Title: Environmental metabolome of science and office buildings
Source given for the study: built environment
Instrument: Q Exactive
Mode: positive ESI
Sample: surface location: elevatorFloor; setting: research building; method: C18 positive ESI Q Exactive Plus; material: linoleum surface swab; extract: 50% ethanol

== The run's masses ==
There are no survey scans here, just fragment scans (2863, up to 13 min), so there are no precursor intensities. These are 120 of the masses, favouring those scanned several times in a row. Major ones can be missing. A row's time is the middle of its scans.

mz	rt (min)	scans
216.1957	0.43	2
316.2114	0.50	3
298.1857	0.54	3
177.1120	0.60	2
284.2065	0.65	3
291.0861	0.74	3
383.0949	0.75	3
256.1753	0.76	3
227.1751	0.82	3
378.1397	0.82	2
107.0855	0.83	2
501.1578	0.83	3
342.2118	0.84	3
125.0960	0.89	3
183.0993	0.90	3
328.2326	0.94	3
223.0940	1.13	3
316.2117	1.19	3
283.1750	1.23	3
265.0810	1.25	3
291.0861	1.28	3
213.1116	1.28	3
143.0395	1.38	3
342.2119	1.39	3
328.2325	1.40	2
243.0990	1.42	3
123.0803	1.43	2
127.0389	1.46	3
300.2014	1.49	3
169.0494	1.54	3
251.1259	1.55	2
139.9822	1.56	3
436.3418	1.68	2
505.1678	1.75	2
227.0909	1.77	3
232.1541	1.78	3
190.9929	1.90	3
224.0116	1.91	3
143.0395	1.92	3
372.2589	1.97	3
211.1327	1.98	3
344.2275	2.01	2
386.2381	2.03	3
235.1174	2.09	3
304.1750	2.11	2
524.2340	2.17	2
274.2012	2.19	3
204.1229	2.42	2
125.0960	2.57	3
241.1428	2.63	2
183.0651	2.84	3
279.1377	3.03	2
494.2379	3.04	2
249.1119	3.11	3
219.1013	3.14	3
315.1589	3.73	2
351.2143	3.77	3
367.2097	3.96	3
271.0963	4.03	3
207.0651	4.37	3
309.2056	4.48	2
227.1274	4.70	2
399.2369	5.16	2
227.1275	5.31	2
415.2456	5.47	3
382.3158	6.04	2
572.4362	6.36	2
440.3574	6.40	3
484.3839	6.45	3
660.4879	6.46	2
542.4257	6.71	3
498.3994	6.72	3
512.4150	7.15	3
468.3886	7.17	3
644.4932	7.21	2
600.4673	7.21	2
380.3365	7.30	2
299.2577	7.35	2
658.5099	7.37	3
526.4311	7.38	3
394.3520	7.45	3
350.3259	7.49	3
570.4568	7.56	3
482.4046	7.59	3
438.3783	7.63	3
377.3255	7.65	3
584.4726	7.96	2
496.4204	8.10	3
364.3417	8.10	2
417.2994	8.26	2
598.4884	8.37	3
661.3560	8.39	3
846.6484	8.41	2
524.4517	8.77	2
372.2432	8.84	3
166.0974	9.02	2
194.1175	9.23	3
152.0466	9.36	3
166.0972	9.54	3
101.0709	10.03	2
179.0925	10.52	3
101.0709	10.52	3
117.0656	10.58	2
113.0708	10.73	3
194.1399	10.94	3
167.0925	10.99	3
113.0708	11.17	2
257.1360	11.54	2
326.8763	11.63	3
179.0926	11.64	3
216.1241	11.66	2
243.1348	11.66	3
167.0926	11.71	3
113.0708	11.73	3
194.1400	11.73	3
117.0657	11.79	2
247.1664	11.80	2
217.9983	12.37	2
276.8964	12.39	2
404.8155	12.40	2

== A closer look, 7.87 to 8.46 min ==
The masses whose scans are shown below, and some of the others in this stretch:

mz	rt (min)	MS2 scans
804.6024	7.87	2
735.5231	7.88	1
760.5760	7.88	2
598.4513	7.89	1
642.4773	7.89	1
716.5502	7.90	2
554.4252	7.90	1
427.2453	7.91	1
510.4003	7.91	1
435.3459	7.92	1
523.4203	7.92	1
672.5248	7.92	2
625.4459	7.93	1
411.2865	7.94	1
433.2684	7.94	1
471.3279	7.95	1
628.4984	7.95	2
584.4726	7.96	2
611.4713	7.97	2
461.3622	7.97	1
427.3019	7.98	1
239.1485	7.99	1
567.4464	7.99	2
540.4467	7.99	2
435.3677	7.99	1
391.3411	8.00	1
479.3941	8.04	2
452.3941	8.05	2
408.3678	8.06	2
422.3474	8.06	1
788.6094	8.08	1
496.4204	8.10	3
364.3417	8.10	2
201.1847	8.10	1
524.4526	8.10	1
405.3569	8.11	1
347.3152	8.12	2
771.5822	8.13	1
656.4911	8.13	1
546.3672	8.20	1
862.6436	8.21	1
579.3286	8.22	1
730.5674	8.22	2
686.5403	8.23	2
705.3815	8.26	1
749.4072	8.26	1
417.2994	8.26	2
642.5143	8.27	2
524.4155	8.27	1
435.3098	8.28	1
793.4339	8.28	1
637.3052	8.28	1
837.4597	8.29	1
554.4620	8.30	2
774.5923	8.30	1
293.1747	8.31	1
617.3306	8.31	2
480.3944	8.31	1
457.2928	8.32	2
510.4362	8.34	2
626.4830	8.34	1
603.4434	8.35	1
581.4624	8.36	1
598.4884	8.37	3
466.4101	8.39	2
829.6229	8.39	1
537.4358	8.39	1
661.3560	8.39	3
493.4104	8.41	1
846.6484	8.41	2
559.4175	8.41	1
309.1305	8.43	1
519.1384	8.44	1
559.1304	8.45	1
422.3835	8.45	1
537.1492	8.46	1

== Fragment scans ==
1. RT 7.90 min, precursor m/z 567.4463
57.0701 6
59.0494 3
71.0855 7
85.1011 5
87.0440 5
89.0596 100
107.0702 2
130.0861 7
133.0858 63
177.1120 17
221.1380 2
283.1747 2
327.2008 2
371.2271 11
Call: Likely formula C30H62O9 ([M+H]+, ion C30H63O9+). Confidence 0.98.
Peak formulas, by exact mass:
  371.2271 C16H35O9+
  177.1120 C8H17O4+
  133.0858 C6H13O3+
  89.0596 C4H9O2+
  87.0440 C4H7O2+
  85.1011 C6H13+
  71.0855 C5H11+
  57.0701 C4H9+

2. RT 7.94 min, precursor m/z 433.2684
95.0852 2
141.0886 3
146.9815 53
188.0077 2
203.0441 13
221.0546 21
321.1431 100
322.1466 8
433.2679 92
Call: Likely formula C20H43O6P ([M+Na]+, ion C20H43NaO6P+). Confidence 0.96. Class: Organic phosphoric acids and derivatives.
Chance of each structure for C20H43O6P [M+Na]+:
  CCCCCCCCOP(=O)(OCCOCCCC)OCCOCCCC (in silico): 0.08
  CCCCOCCOP(=O)(OCCOCCCC)OCC(CC)CCCC (in silico): 0.08
  something else: 0.84
Peak formulas, by exact mass:
  433.2679 precursor
  321.1431 C12H27NaO6P+
  221.0546 C6H15NaO5P+
  203.0441 C6H13NaO4P+
  146.9815 C2H5NaO4P+

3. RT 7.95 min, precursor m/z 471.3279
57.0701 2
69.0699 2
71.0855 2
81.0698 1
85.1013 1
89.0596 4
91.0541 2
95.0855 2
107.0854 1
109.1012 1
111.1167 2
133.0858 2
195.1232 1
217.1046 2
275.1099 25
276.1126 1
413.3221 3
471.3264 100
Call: Likely formula C24H48O7 ([M+Na]+, ion C24H48NaO7+). A better scan would help confirm this. Confidence 0.83.
Chance of each structure for C24H48O7 [M+Na]+:
  CCCCCCCCCCCCCCOCCOCCOCCOCCOCC(=O)O: 0.39
  something else: 0.61
Peak formulas, by exact mass:
  471.3264 precursor
  413.3221 C22H46NaO5+ (C2H2O2 lost)
  275.1099 C10H20NaO7+
  217.1046 C8H18NaO5+
  195.1232 C8H19O5+
  111.1167 C8H15+
  109.1012 C8H13+
  107.0854 C8H11+
  95.0855 C7H11+
  91.0541 C7H7+
  85.1013 C6H13+
  81.0698 C6H9+
  71.0855 C5H11+
  69.0699 C5H9+
  57.0701 C4H9+

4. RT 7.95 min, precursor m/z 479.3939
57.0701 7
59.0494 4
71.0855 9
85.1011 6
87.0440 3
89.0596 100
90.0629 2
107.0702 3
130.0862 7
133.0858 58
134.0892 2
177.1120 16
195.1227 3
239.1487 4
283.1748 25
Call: Likely formula C26H54O7 ([M+H]+, ion C26H55O7+). Confidence 0.98. Class: Organooxygen compounds.
Chance of each structure for C26H54O7 [M+H]+:
  3,6,9,12,15,18-Hexaoxadotriacontan-1-ol, CCCCCCCCCCCCCCOCCOCCOCCOCCOCCOCCO: 0.29
  CCCCCCCCCCCCC(C)OCCOCCOCCOCCOCCOCCO (in silico): 0.05
  something else: 0.66
Peak formulas, by exact mass:
  283.1748 C12H27O7+
  85.1011 C6H13+
  71.0855 C5H11+
  57.0701 C4H9+

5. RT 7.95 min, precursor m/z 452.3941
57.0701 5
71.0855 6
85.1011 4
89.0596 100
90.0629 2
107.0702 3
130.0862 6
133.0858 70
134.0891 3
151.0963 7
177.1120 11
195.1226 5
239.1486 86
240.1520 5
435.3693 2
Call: Likely CCCCCCCCCCCCCCOCCOCCOCCOCCOCCO or a close isomer (C24H50O6, [M+NH4]+). Confidence 0.75. Class: Organooxygen compounds.
Peak formulas, by exact mass:
  239.1486 C10H23O6+
  195.1226 C8H19O5+
  151.0963 C6H15O4+
  85.1011 C6H13+
  71.0855 C5H11+
  57.0701 C4H9+

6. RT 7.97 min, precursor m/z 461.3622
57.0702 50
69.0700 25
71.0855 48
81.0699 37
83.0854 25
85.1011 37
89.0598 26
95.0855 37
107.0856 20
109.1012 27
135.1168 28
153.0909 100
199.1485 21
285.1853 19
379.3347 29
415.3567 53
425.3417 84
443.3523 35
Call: Likely formula C29H48O4 ([M+H]+, ion C29H49O4+). Confidence 0.88. Class: Steroids and steroid derivatives.
Peak formulas, by exact mass:
  443.3523 C29H47O3+ (H2O lost)
  425.3417 C29H45O2+ (2 H2O lost)
  415.3567 C28H47O2+ (CH2O2 lost)
  379.3347 C28H43+
  199.1485 C15H19+
  153.0909 C9H13O2+
  135.1168 C10H15+
  109.1012 C8H13+
  107.0856 C8H11+
  95.0855 C7H11+
  85.1011 C6H13+
  83.0854 C6H11+
  81.0699 C6H9+
  71.0855 C5H11+
  69.0700 C5H9+
  57.0702 C4H9+

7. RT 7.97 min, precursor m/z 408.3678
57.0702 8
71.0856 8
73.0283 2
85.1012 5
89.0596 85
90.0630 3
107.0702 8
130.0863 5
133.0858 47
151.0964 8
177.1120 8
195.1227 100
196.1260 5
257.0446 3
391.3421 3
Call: Tentatively 2-[2-[2-(2-tetradecoxyethoxy)ethoxy]ethoxy]ethanol, CCCCCCCCCCCCCCOCCOCCOCCOCCO or a related isomer (C22H46O5, [M+NH4]+). Confidence 0.63. Class: Organooxygen compounds.
Peak formulas, by exact mass:
  195.1227 C8H19O5+
  151.0964 C6H15O4+
  107.0702 C4H11O3+
  85.1012 C6H13+
  71.0856 C5H11+
  57.0702 C4H9+

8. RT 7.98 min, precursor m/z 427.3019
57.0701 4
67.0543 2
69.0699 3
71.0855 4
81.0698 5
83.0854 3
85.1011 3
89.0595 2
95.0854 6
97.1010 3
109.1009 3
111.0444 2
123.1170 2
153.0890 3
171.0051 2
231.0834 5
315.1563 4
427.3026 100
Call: Ion formula probably C22H44NaO6+. Confidence 0.56.
Peak formulas, by exact mass:
  427.3026 precursor
  231.0834 C8H16NaO6+
  153.0890 C7H14NaO2+
  123.1170 C9H15+
  111.0444 C6H7O2+
  109.1009 C8H13+
  97.1010 C7H13+
  95.0854 C7H11+
  85.1011 C6H13+
  83.0854 C6H11+
  81.0698 C6H9+
  71.0855 C5H11+
  69.0699 C5H9+
  67.0543 C5H7+
  57.0701 C4H9+

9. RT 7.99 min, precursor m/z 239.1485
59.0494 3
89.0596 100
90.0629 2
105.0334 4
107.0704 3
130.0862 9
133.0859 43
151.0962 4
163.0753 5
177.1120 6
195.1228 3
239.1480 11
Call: Likely pentaethylene glycol, OCCOCCOCCOCCOCCO or a close isomer (C10H22O6, [M+H]+). Confidence 0.82.
Chance of each structure for C10H22O6 [M+H]+:
  pentaethylene glycol, OCCOCCOCCOCCOCCO: 0.44
  something else: 0.56
Peak formulas, by exact mass:
  239.1480 precursor
  177.1120 C8H17O4+ (C2H6O2 lost)
  133.0859 C6H13O3+
  105.0334 C7H5O+
  89.0596 C4H9O2+

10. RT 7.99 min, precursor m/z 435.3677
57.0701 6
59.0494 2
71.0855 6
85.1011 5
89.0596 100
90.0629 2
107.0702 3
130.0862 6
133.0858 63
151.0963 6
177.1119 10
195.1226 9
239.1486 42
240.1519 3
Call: Comes out with scan 5, and together they fit one molecule, C24H50O6, as [M+NH4]+ there and [M+H]+ here. Tentatively CCCCCCCCCCCCCCOCCOCCOCCOCCOCCO or a related isomer (C24H50O6, [M+H]+). Confidence 0.53. Class: Organooxygen compounds.
Peak formulas, by exact mass:
  239.1486 C10H23O6+
  195.1226 C8H19O5+
  151.0963 C6H15O4+
  85.1011 C6H13+
  71.0855 C5H11+
  57.0701 C4H9+

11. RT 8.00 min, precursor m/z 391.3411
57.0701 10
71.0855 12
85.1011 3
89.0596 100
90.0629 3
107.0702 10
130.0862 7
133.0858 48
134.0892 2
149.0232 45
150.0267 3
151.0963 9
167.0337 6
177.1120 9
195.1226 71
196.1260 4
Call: Elutes with scan 7, and the two masses fit one molecule, C22H46O5, as [M+NH4]+ there and [M+H]+ here. Likely 2-[2-[2-(2-tetradecoxyethoxy)ethoxy]ethoxy]ethanol, CCCCCCCCCCCCCCOCCOCCOCCOCCO or a close isomer (C22H46O5, [M+H]+). Confidence 0.70. Class: Organooxygen compounds.
Peak formulas, by exact mass:
  195.1226 C8H19O5+
  151.0963 C6H15O4+
  107.0702 C4H11O3+
  71.0855 C5H11+
  57.0701 C4H9+

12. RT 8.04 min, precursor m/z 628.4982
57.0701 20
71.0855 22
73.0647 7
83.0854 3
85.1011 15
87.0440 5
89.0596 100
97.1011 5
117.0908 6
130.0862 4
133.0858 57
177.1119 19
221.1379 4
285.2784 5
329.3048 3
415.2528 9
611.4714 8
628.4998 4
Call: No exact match. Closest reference: Polidocanol, CCCCCCCCCCCCOCCOCCOCCOCCOCCOCCOCCOCCOCCO ([M+NH4]+ 600.4681), shifted by +28.0313 (+C2H4). 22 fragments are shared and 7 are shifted. Likely C32H66O10, observed as [M+NH4]+. Reads as C2H4 more (chain two carbons longer, or two methyls).
Peak formulas, by exact mass:
  628.4998 precursor
  611.4714 C32H67O10+ (NH3 lost)
  415.2528 C18H39O10+
  329.3048 C20H41O3+
  285.2784 C18H37O2+
  221.1379 C10H21O5+
  177.1119 C8H17O4+
  133.0858 C6H13O3+
  117.0908 C6H13O2+
  97.1011 C7H13+
  89.0596 C4H9O2+
  87.0440 C4H7O2+
  85.1011 C6H13+
  83.0854 C6H11+
  73.0647 C4H9O+
  71.0855 C5H11+
  57.0701 C4H9+

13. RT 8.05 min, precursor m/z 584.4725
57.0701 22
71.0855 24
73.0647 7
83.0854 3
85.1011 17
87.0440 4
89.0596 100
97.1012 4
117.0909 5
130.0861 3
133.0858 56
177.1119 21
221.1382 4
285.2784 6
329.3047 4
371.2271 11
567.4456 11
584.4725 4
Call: Appears at about the same time as scan 1, and together they fit one molecule, C30H62O9, as [M+H]+ there and [M+NH4]+ here. That would make the ion C30H66NO9+.
Peak formulas, by exact mass:
  584.4725 precursor
  567.4456 C30H63O9+ (NH3 lost)
  285.2784 C18H37O2+
  221.1382 C10H21O5+
  177.1119 C8H17O4+
  133.0858 C6H13O3+
  117.0909 C6H13O2+
  97.1012 C7H13+
  89.0596 C4H9O2+
  87.0440 C4H7O2+
  85.1011 C6H13+
  83.0854 C6H11+
  73.0647 C4H9O+
  71.0855 C5H11+
  57.0701 C4H9+

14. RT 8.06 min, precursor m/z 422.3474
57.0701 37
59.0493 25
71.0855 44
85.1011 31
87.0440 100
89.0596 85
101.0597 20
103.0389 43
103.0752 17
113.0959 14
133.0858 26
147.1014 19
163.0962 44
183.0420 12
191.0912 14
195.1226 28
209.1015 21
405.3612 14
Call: Likely formula C22H44O6 ([M+NH4]+, ion C22H48NO6+). Confidence 0.92.
Peak formulas, by exact mass:
  209.1015 C8H17O6+
  195.1226 C8H19O5+
  191.0912 C8H15O5+
  163.0962 C7H15O4+
  147.1014 C7H15O3+
  113.0959 C7H13O+
  103.0752 C5H11O2+
  103.0389 C4H7O3+
  101.0597 C5H9O2+
  87.0440 C4H7O2+
  85.1011 C6H13+
  71.0855 C5H11+
  59.0493 C3H7O+
  57.0701 C4H9+

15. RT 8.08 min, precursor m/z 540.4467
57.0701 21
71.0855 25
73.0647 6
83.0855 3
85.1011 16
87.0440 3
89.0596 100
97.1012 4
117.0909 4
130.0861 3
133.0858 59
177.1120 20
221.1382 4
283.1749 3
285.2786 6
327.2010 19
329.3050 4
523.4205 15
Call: Likely formula C28H58O8 ([M+NH4]+, ion C28H62NO8+). Confidence 0.98.
Chance of each structure for C28H58O8 [M+NH4]+:
  CCCCCCCCCCCCCCOCCOCCOCCOCCOCCOCCOCCO: 0.48
  something else: 0.52
Peak formulas, by exact mass:
  523.4205 C28H59O8+ (NH3 lost)
  327.2010 C14H31O8+
  285.2786 C18H37O2+
  85.1011 C6H13+
  73.0647 C4H9O+
  71.0855 C5H11+
  57.0701 C4H9+

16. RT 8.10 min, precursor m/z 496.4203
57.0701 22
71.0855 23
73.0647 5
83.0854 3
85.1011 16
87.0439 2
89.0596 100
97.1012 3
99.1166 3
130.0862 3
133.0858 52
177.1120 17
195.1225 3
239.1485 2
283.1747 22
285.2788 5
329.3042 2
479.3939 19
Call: Comes out with scan 4, and the two masses fit one molecule, C26H54O7, as [M+H]+ there and [M+NH4]+ here. Tentatively 3,6,9,12,15,18-Hexaoxadotriacontan-1-ol, CCCCCCCCCCCCCCOCCOCCOCCOCCOCCOCCO or a related isomer (C26H54O7, [M+NH4]+). Confidence 0.58. Class: Organooxygen compounds.
Peak formulas, by exact mass:
  479.3939 C26H55O7+ (NH3 lost)
  283.1747 C12H27O7+
  85.1011 C6H13+
  73.0647 C4H9O+
  71.0855 C5H11+
  57.0701 C4H9+

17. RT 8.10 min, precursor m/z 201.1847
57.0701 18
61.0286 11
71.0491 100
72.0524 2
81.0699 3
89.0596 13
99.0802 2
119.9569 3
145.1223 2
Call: Likely formula C12H24O2 ([M+H]+, ion C12H25O2+). Confidence 0.92.
Peak formulas, by exact mass:
  71.0491 C4H7O+
  61.0286 C2H5O2+
  57.0701 C4H9+

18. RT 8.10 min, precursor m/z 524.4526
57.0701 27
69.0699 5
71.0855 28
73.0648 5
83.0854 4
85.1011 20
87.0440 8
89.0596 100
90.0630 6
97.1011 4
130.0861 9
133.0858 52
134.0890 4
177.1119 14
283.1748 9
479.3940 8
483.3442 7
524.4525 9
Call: Tentatively CCCCCCCCCCCCCCCCOCCOCCOCCOCCOCCOCCO or a related isomer (C28H58O7, [M+NH4]+). Confidence 0.64. Class: Organooxygen compounds.
Peak formulas, by exact mass:
  524.4525 precursor
  479.3940 C26H55O7+ (C2H7N lost)
  283.1748 C12H27O7+
  97.1011 C7H13+
  87.0440 C4H7O2+
  85.1011 C6H13+
  83.0854 C6H11+
  73.0648 C4H9O+
  71.0855 C5H11+
  69.0699 C5H9+
  57.0701 C4H9+

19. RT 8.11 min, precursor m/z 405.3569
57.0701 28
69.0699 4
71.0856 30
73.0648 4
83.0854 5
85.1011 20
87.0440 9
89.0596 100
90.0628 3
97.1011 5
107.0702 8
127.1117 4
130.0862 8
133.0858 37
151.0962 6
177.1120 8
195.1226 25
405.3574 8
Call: Likely formula C23H48O5 ([M+H]+, ion C23H49O5+). Confidence 0.99. Class: Organooxygen compounds.
Peak formulas, by exact mass:
  405.3574 precursor
  195.1226 C8H19O5+
  151.0962 C6H15O4+
  107.0702 C4H11O3+
  97.1011 C7H13+
  87.0440 C4H7O2+
  85.1011 C6H13+
  83.0854 C6H11+
  71.0856 C5H11+
  69.0699 C5H9+
  57.0701 C4H9+

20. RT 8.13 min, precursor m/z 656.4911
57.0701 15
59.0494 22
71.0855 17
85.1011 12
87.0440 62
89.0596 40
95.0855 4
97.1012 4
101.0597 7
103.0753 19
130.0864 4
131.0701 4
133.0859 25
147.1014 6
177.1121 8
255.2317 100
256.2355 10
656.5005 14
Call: Ion formula probably C33H70NO11+. A better scan would help confirm this. Confidence 0.65.
Chance of each structure for C33H66O11 [M+NH4]+:
  CCCCCCCCCCCCCC(=O)OCCOCCOCCOCCOCCOCCOCCOCCOCCOC (in silico): 0.11
  something else: 0.89
Peak formulas, by exact mass:
  656.5005 precursor
  255.2317 C16H31O2+
  177.1121 C8H17O4+
  147.1014 C7H15O3+
  133.0859 C6H13O3+
  131.0701 C6H11O3+
  103.0753 C5H11O2+
  101.0597 C5H9O2+
  97.1012 C7H13+
  89.0596 C4H9O2+
  87.0440 C4H7O2+
  85.1011 C6H13+
  71.0855 C5H11+
  59.0494 C3H7O+
  57.0701 C4H9+

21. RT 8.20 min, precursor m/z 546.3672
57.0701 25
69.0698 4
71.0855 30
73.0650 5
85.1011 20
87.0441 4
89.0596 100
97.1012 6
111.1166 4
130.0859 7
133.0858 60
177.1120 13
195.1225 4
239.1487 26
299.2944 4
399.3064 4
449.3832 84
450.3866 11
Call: Likely formula C25H52O9S ([M+NH4]+, ion C25H56NO9S+). Confidence 0.91. Class: Organic sulfuric acids and derivatives.
Chance of each structure for C25H52O9S [M+NH4]+:
  CCCCCCCCCCCCCCCOCCOCCOCCOCCOCCOS(=O)(=O)O: 0.47
  something else: 0.53
Peak formulas, by exact mass:
  449.3832 C25H53O6+ (H3NO3S lost)
  299.2944 C19H39O2+
  239.1487 C10H23O6+
  195.1225 C8H19O5+
  177.1120 C8H17O4+
  133.0858 C6H13O3+
  111.1166 C8H15+
  97.1012 C7H13+
  89.0596 C4H9O2+
  87.0441 C4H7O2+
  85.1011 C6H13+
  73.0650 C4H9O+
  71.0855 C5H11+
  69.0698 C5H9+
  57.0701 C4H9+

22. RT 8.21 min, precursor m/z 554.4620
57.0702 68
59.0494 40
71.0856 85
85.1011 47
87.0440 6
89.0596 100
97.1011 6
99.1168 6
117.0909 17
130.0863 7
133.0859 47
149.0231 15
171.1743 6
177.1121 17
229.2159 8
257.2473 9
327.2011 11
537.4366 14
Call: The ion is C29H64NO8+. Confidence 1.00. Class: Organooxygen compounds.
Peak formulas, by exact mass:
  537.4366 C29H61O8+ (NH3 lost)
  327.2011 C14H31O8+
  257.2473 C16H33O2+
  229.2159 C14H29O2+
  171.1743 C11H23O+
  117.0909 C6H13O2+
  99.1168 C7H15+
  97.1011 C7H13+
  87.0440 C4H7O2+
  85.1011 C6H13+
  71.0856 C5H11+
  59.0494 C3H7O+
  57.0702 C4H9+

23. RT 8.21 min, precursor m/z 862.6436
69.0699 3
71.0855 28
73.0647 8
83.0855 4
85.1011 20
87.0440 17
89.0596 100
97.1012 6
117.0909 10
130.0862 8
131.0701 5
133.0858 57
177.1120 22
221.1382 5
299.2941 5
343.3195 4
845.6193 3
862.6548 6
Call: Likely formula C43H88O15 ([M+NH4]+, ion C43H92NO15+). Confidence 0.95. Class: Organooxygen compounds.
Peak formulas, by exact mass:
  862.6548 precursor
  299.2941 C19H39O2+
  221.1382 C10H21O5+
  177.1120 C8H17O4+
  133.0858 C6H13O3+
  131.0701 C6H11O3+
  117.0909 C6H13O2+
  97.1012 C7H13+
  89.0596 C4H9O2+
  87.0440 C4H7O2+
  85.1011 C6H13+
  83.0855 C6H11+
  73.0647 C4H9O+
  71.0855 C5H11+

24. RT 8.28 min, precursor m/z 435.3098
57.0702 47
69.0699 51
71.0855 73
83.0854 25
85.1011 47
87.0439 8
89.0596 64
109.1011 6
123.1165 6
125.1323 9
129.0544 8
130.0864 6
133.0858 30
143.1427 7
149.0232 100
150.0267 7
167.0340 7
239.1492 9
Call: Ion formula probably C26H43O5+. This ion alone may not settle the call. Confidence 0.74.
Peak formulas, by exact mass:
  167.0340 C8H7O4+
  149.0232 C8H5O3+
  143.1427 C9H19O+
  129.0544 C6H9O3+
  125.1323 C9H17+
  123.1165 C9H15+
  109.1011 C8H13+
  87.0439 C4H7O2+
  85.1011 C6H13+
  83.0854 C6H11+
  71.0855 C5H11+
  69.0699 C5H9+
  57.0702 C4H9+

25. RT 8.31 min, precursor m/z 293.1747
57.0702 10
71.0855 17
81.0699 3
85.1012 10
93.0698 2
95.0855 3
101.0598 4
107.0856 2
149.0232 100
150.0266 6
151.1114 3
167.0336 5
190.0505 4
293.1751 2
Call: The ion is C17H25O4+. Confidence 1.00. Class: Benzene and substituted derivatives.
Peak formulas, by exact mass:
  293.1751 precursor
  167.0336 C8H7O4+
  149.0232 C8H5O3+
  85.1012 C6H13+
  71.0855 C5H11+
  57.0702 C4H9+

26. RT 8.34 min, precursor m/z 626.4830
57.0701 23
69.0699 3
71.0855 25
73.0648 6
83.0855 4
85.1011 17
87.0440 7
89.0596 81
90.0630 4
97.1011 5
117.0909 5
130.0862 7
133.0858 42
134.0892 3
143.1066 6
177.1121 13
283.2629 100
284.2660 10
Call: The ion is C32H68NO10+. Confidence 0.98. Class: Fatty Acyls.
Peak formulas, by exact mass:
  283.2629 C18H35O2+
  177.1121 C8H17O4+
  143.1066 C8H15O2+
  133.0858 C6H13O3+
  117.0909 C6H13O2+
  97.1011 C7H13+
  89.0596 C4H9O2+
  87.0440 C4H7O2+
  85.1011 C6H13+
  73.0648 C4H9O+
  71.0855 C5H11+
  57.0701 C4H9+

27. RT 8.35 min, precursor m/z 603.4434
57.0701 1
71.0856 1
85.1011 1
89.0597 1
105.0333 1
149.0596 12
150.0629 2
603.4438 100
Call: Likely formula C31H64O9 ([M+Na]+, ion C31H64NaO9+). Confidence 0.92. Class: Organooxygen compounds. This ion alone may not settle the call.
Peak formulas, by exact mass:
  603.4438 precursor
  149.0596 C9H9O2+
  105.0333 C7H5O+
  85.1011 C6H13+
  71.0856 C5H11+
  57.0701 C4H9+

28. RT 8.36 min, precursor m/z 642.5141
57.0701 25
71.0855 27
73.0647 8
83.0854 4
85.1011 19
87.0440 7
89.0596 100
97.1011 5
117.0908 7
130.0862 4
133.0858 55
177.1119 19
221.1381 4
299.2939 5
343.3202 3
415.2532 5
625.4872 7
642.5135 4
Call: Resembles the [M+NH4]+ spectrum of Polidocanol (CCCCCCCCCCCCOCCOCCOCCOCCOCCOCCOCCOCCOCCO, m/z 600.4681); the precursor differs by +C3H6. (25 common, 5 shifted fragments) Ion C33H72NO10+, neutral C33H68O10. Most simply C3H6 more (longer chain), position undetermined.
Peak formulas, by exact mass:
  642.5135 precursor
  625.4872 C33H69O10+ (NH3 lost)
  415.2532 C18H39O10+
  343.3202 C21H43O3+
  299.2939 C19H39O2+
  221.1381 C10H21O5+
  177.1119 C8H17O4+
  133.0858 C6H13O3+
  117.0908 C6H13O2+
  97.1011 C7H13+
  89.0596 C4H9O2+
  87.0440 C4H7O2+
  85.1011 C6H13+
  83.0854 C6H11+
  73.0647 C4H9O+
  71.0855 C5H11+
  57.0701 C4H9+

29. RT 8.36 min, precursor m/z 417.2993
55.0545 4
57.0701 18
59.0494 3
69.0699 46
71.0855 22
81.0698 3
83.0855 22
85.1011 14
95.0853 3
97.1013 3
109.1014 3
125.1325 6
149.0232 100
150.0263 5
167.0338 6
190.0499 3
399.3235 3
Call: Ion formula probably C26H41O4+. Confidence 0.57.
Peak formulas, by exact mass:
  167.0338 C8H7O4+
  149.0232 C8H5O3+
  125.1325 C9H17+
  85.1011 C6H13+
  83.0855 C6H11+
  71.0855 C5H11+
  69.0699 C5H9+
  57.0701 C4H9+
  55.0545 C4H7+

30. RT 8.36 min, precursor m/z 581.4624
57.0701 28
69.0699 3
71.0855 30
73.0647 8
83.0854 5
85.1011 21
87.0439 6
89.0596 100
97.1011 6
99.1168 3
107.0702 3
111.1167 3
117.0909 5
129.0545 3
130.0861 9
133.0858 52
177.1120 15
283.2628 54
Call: Comes out with scan 27, and the two masses fit one molecule, C31H64O9, as [M+Na]+ there and [M+H]+ here. That would make the ion C31H65O9+.
Peak formulas, by exact mass:
  283.2628 C18H35O2+
  117.0909 C6H13O2+
  97.1011 C7H13+
  87.0439 C4H7O2+
  85.1011 C6H13+
  83.0854 C6H11+
  73.0647 C4H9O+
  71.0855 C5H11+
  57.0701 C4H9+

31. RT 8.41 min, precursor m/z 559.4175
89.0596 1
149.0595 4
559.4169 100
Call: Tentatively CCCCCCCCCCCCCCCOCCOCCOCCOCCOCCOCCOCCO or a related isomer (C29H60O8, [M+Na]+). Confidence 0.59. Class: Organooxygen compounds. This ion alone may not settle the call.
Peak formulas, by exact mass:
  559.4169 precursor
  149.0595 C9H9O2+

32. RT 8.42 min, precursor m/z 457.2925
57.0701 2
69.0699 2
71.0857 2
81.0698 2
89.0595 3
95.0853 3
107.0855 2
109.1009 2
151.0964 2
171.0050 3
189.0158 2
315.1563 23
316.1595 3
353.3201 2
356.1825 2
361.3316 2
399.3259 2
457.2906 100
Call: Likely formula C26H42O5 ([M+Na]+, ion C26H42NaO5+). Confidence 0.85.
Peak formulas, by exact mass:
  457.2906 precursor
  315.1563 C17H24NaO4+
  189.0158 C8H6NaO4+
  151.0964 C6H15O4+
  109.1009 C8H13+
  107.0855 C8H11+
  95.0853 C7H11+
  81.0698 C6H9+
  71.0857 C5H11+
  69.0699 C5H9+
  57.0701 C4H9+

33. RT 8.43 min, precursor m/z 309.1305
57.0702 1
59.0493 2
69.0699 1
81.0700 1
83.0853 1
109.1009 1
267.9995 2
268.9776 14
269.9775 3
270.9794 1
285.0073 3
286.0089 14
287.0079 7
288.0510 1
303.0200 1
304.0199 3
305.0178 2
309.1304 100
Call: Ion formula probably C14H22NaO6+. This ion alone may not settle the call.

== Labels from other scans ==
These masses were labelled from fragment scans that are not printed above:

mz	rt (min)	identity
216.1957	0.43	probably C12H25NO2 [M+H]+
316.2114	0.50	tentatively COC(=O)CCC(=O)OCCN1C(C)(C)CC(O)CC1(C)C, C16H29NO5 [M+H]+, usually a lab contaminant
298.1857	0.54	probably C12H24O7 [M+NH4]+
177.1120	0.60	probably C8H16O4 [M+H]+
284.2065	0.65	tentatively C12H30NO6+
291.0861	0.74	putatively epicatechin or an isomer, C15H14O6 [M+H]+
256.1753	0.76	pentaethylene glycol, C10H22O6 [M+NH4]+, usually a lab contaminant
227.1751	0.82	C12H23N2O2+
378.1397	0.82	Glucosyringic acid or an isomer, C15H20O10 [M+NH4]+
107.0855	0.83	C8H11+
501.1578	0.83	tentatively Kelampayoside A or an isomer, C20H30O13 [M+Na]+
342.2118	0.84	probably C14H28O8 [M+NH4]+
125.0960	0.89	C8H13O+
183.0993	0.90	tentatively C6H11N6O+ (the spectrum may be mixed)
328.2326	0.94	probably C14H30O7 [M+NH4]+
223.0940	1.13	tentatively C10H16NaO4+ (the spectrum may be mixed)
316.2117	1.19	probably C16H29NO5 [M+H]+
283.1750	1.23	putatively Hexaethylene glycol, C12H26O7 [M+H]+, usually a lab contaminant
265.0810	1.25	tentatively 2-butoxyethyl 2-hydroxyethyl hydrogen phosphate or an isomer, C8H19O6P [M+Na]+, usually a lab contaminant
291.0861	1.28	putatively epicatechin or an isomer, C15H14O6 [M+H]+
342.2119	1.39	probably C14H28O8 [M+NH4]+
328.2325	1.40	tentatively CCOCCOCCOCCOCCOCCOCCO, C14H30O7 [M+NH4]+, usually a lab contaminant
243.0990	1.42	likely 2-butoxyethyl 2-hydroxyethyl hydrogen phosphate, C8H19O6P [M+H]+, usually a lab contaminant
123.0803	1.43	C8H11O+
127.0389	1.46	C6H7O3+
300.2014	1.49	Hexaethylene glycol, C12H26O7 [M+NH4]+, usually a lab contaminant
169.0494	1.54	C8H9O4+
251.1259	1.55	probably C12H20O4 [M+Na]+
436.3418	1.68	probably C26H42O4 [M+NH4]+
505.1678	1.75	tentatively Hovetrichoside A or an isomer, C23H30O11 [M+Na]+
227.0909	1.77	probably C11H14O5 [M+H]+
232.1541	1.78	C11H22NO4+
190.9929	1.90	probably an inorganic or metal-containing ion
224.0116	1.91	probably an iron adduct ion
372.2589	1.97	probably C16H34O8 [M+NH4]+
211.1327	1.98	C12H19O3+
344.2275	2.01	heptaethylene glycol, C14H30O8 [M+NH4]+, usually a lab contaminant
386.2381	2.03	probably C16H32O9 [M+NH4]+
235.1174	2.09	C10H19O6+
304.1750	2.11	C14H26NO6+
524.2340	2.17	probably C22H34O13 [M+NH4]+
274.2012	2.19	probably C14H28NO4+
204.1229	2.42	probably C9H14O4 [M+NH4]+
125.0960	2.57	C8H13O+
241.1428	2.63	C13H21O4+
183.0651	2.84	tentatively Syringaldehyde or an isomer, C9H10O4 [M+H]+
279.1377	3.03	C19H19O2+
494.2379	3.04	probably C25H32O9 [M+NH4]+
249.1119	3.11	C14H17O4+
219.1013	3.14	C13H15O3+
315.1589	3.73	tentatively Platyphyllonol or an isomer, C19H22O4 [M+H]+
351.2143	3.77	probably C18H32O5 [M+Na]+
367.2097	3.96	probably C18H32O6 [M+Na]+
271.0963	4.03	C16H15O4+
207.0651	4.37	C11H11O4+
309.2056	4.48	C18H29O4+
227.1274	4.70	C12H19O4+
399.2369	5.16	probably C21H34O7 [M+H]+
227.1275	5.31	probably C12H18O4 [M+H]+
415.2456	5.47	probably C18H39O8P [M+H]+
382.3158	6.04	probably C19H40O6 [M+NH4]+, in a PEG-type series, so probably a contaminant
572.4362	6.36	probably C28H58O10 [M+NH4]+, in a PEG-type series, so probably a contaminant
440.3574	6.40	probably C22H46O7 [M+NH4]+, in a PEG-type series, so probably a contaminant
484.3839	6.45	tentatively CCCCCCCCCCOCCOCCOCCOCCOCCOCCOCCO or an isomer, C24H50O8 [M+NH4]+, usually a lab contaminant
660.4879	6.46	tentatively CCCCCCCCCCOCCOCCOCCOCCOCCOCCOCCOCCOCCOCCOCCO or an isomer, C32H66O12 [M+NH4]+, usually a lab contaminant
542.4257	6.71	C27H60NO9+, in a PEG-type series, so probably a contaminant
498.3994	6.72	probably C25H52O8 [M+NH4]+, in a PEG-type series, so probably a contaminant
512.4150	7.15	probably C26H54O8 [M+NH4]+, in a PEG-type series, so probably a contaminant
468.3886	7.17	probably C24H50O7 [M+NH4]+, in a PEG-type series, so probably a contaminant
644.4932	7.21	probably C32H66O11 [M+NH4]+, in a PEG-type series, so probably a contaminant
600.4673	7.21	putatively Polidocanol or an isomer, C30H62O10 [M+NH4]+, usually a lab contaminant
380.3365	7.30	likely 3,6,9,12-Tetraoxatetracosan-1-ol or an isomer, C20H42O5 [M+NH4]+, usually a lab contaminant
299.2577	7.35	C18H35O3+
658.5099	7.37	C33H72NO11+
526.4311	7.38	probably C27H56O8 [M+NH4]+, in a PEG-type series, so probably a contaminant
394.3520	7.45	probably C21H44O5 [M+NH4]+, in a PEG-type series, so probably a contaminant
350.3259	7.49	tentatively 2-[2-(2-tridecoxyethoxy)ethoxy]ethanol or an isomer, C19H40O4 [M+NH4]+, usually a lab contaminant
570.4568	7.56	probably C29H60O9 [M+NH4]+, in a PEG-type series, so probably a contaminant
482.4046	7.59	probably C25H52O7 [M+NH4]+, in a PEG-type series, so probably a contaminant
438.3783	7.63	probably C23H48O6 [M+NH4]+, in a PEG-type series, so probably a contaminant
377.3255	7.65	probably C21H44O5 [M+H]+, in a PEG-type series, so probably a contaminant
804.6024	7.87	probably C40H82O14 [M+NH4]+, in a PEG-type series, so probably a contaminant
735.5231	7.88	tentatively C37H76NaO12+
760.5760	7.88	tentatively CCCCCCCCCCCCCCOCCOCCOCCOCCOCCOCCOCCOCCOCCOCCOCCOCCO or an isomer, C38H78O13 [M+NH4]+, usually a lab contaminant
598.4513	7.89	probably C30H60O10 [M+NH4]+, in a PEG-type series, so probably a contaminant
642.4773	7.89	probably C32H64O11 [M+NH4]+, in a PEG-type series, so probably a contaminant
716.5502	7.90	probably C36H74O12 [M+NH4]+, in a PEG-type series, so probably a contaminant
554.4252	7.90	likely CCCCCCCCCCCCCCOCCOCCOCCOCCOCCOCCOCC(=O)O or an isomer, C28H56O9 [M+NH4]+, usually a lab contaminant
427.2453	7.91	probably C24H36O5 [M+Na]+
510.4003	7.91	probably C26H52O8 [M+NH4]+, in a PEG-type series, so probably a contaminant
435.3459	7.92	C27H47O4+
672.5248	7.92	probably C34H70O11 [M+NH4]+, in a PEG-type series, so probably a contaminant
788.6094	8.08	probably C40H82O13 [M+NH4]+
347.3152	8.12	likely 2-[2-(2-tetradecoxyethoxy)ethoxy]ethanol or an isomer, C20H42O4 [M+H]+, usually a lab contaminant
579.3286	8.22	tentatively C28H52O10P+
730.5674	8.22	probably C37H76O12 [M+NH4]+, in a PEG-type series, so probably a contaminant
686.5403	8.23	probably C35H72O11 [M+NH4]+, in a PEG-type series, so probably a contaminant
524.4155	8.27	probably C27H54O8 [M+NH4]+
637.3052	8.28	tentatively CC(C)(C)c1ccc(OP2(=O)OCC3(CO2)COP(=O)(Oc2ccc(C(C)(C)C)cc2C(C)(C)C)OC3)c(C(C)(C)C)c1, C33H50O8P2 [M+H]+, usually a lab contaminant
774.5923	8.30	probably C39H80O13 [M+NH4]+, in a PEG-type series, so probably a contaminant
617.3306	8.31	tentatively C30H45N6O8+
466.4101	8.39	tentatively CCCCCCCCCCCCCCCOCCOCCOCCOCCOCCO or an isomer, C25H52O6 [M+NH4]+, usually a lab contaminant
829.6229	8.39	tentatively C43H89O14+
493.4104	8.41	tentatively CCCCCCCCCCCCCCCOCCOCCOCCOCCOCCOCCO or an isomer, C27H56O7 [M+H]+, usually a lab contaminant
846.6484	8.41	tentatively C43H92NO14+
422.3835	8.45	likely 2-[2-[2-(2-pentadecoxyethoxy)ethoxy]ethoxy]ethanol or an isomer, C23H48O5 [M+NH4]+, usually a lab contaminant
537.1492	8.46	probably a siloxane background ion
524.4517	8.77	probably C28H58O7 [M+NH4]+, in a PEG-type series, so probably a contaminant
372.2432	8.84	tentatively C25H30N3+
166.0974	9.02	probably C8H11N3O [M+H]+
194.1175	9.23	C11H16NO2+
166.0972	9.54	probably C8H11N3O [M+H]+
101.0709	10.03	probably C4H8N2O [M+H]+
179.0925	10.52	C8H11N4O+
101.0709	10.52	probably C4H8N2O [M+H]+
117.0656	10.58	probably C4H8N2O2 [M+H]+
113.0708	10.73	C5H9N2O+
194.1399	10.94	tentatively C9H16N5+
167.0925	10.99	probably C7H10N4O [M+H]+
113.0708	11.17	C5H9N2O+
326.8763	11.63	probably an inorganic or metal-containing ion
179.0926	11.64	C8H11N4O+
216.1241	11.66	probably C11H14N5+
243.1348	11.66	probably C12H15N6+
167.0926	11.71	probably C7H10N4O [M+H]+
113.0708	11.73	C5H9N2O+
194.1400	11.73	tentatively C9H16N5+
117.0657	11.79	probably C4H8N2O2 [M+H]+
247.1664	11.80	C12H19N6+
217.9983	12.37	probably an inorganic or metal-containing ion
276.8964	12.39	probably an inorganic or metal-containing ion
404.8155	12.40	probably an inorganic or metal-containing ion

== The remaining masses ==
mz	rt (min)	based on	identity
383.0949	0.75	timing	probably [M+Na]+ of the molecule that gives 378.1397 (Glucosyringic acid or an isomer)
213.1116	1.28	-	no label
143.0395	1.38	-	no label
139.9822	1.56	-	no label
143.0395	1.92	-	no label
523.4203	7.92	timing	probably [M+H]+ of the molecule that gives 540.4467 (C28H58O8), in a PEG-type series, so probably a contaminant
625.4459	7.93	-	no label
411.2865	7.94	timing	probably [M+H]+ of the molecule that gives 433.2684 (C20H43O6P)
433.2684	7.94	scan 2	probably C20H43O6P [M+Na]+
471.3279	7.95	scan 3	probably C24H48O7 [M+Na]+
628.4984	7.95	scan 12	probably C32H66O10 [M+NH4]+, in a PEG-type series, so probably a contaminant
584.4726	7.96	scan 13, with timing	probably [M+NH4]+ of the molecule that gives 567.4464 (C30H62O9), in a PEG-type series, so probably a contaminant
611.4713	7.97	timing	probably [M+H]+ of the molecule that gives 628.4984 (C32H66O10), in a PEG-type series, so probably a contaminant
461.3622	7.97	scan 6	probably C29H48O4 [M+H]+
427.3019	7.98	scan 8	tentatively C22H44NaO6+
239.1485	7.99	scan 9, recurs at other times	likely pentaethylene glycol or an isomer, C10H22O6 [M+H]+, usually a lab contaminant (perhaps background, or a peak's tail)
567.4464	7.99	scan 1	probably C30H62O9 [M+H]+, in a PEG-type series, so probably a contaminant
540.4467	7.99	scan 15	probably C28H58O8 [M+NH4]+, in a PEG-type series, so probably a contaminant
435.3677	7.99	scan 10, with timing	probably [M+H]+ of the molecule that gives 452.3941 (likely CCCCCCCCCCCCCCOCCOCCOCCOCCOCCO or an isomer), usually a lab contaminant
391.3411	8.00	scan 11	likely 2-[2-[2-(2-tetradecoxyethoxy)ethoxy]ethoxy]ethanol or an isomer, C22H46O5 [M+H]+, usually a lab contaminant
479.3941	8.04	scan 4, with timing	probably [M+H]+ of the molecule that gives 496.4204 (tentatively 3,6,9,12,15,18-Hexaoxadotriacontan-1-ol or an isomer), usually a lab contaminant
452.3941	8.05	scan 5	likely CCCCCCCCCCCCCCOCCOCCOCCOCCOCCO or an isomer, C24H50O6 [M+NH4]+, usually a lab contaminant
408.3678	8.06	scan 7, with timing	probably [M+NH4]+ of the molecule that gives 391.3411 (C22H46O5), usually a lab contaminant
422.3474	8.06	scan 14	probably C22H44O6 [M+NH4]+, in a PEG-type series, so probably a contaminant
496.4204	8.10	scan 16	tentatively 3,6,9,12,15,18-Hexaoxadotriacontan-1-ol or an isomer, C26H54O7 [M+NH4]+, usually a lab contaminant
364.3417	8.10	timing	probably [M+NH4]+ of the molecule that gives 347.3152 (likely 2-[2-(2-tetradecoxyethoxy)ethoxy]ethanol or an isomer), usually a lab contaminant
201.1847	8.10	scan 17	probably C12H24O2 [M+H]+
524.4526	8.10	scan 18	tentatively CCCCCCCCCCCCCCCCOCCOCCOCCOCCOCCOCCO or an isomer, C28H58O7 [M+NH4]+, usually a lab contaminant
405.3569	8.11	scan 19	probably C23H48O5 [M+H]+, in a PEG-type series, so probably a contaminant
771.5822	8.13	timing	probably [M+H]+ of the molecule that gives 788.6094 (C40H82O13)
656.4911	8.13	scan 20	tentatively C33H70NO11+
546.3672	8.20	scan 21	probably C25H52O9S [M+NH4]+
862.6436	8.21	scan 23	probably C43H88O15 [M+NH4]+, in a PEG-type series, so probably a contaminant
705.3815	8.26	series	probably an ethoxylated polymer, in a series with steps of C2H4O
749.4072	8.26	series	probably an ethoxylated polymer, in a series with steps of C2H4O
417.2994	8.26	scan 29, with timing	probably [M+H-H2O]+ of the molecule that gives 457.2928 (C26H42O5)
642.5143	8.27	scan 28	probably C33H68O10 [M+NH4]+, in a PEG-type series, so probably a contaminant
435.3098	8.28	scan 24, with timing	probably [M+H]+ of the molecule that gives 457.2928 (C26H42O5)
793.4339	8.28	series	probably an ethoxylated polymer, in a series with steps of C2H4O
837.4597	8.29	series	probably an ethoxylated polymer, in a series with steps of C2H4O
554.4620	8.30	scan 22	C29H64NO8+, in a PEG-type series, so probably a contaminant
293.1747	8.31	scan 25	C17H25O4+
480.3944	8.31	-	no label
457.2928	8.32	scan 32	probably C26H42O5 [M+Na]+
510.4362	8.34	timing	probably [M+NH4]+ of the molecule that gives 493.4104 (tentatively CCCCCCCCCCCCCCCOCCOCCOCCOCCOCCOCCO or an isomer), usually a lab contaminant
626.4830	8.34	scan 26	C32H68NO10+
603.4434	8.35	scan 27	probably C31H64O9 [M+Na]+
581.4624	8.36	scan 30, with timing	probably [M+H]+ of the molecule that gives 603.4434 (C31H64O9)
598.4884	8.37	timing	probably [M+NH4]+ of the molecule that gives 603.4434 (C31H64O9)
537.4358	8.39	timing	probably [M+H]+ of the molecule that gives 559.4175 (tentatively CCCCCCCCCCCCCCCOCCOCCOCCOCCOCCOCCOCCO or an isomer), usually a lab contaminant
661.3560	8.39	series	probably an ethoxylated polymer, in a series with steps of C2H4O
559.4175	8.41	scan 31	tentatively CCCCCCCCCCCCCCCOCCOCCOCCOCCOCCOCCOCCO or an isomer, C29H60O8 [M+Na]+, usually a lab contaminant
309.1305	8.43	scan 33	tentatively C14H22NaO6+
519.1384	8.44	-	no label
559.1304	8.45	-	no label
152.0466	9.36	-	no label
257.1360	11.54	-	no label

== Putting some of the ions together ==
- At 0.82 min, 2 masses probably come from one molecule, Glucosyringic acid or an isomer (C15H20O10): 378.1397 [M+NH4]+ and 383.0949 [M+Na]+.
- At 7.94 min, 2 masses probably come from one molecule, C20H43O6P: 433.2684 [M+Na]+ and 411.2865 [M+H]+.
- At 7.95 min, 2 masses probably come from one molecule, C32H66O10, in a PEG-type series, so probably a contaminant: 628.4984 [M+NH4]+ and 611.4713 [M+H]+.
- At 7.99 min, 2 masses probably come from one molecule, C30H62O9, in a PEG-type series, so probably a contaminant: 567.4464 [M+H]+ and 584.4726 [M+NH4]+.
- At 7.99 min, 2 masses probably come from one molecule, C28H58O8, in a PEG-type series, so probably a contaminant: 540.4467 [M+NH4]+ and 523.4203 [M+H]+.
- At 8.00 min, 2 masses probably come from one molecule, likely 2-[2-[2-(2-tetradecoxyethoxy)ethoxy]ethoxy]ethanol or an isomer (C22H46O5), usually a lab contaminant: 391.3411 [M+H]+ and 408.3678 [M+NH4]+.
- At 8.05 min, 2 masses probably come from one molecule, likely CCCCCCCCCCCCCCOCCOCCOCCOCCOCCO or an isomer (C24H50O6), usually a lab contaminant: 452.3941 [M+NH4]+ and 435.3677 [M+H]+.
- At 8.08 min, 2 masses probably come from one molecule, C40H82O13: 788.6094 [M+NH4]+ and 771.5822 [M+H]+.
- At 8.10 min, 2 masses probably come from one molecule, tentatively 3,6,9,12,15,18-Hexaoxadotriacontan-1-ol or an isomer (C26H54O7), usually a lab contaminant: 496.4204 [M+NH4]+ and 479.3941 [M+H]+.
- At 8.12 min, 2 masses probably come from one molecule, likely 2-[2-(2-tetradecoxyethoxy)ethoxy]ethanol or an isomer (C20H42O4), usually a lab contaminant: 347.3152 [M+H]+ and 364.3417 [M+NH4]+.
- At 8.32 min, 3 masses probably come from one molecule, C26H42O5: 457.2928 [M+Na]+, 435.3098 [M+H]+ and 417.2994 [M+H-H2O]+.
- At 8.35 min, 3 masses probably come from one molecule, C31H64O9: 603.4434 [M+Na]+, 581.4624 [M+H]+ and 598.4884 [M+NH4]+.
- At 8.41 min, 2 masses probably come from one molecule, tentatively CCCCCCCCCCCCCCCOCCOCCOCCOCCOCCOCCO or an isomer (C27H56O7), usually a lab contaminant: 493.4104 [M+H]+ and 510.4362 [M+NH4]+.
- At 8.41 min, 2 masses probably come from one molecule, tentatively CCCCCCCCCCCCCCCOCCOCCOCCOCCOCCOCCOCCO or an isomer (C29H60O8), usually a lab contaminant: 559.4175 [M+Na]+ and 537.4358 [M+H]+.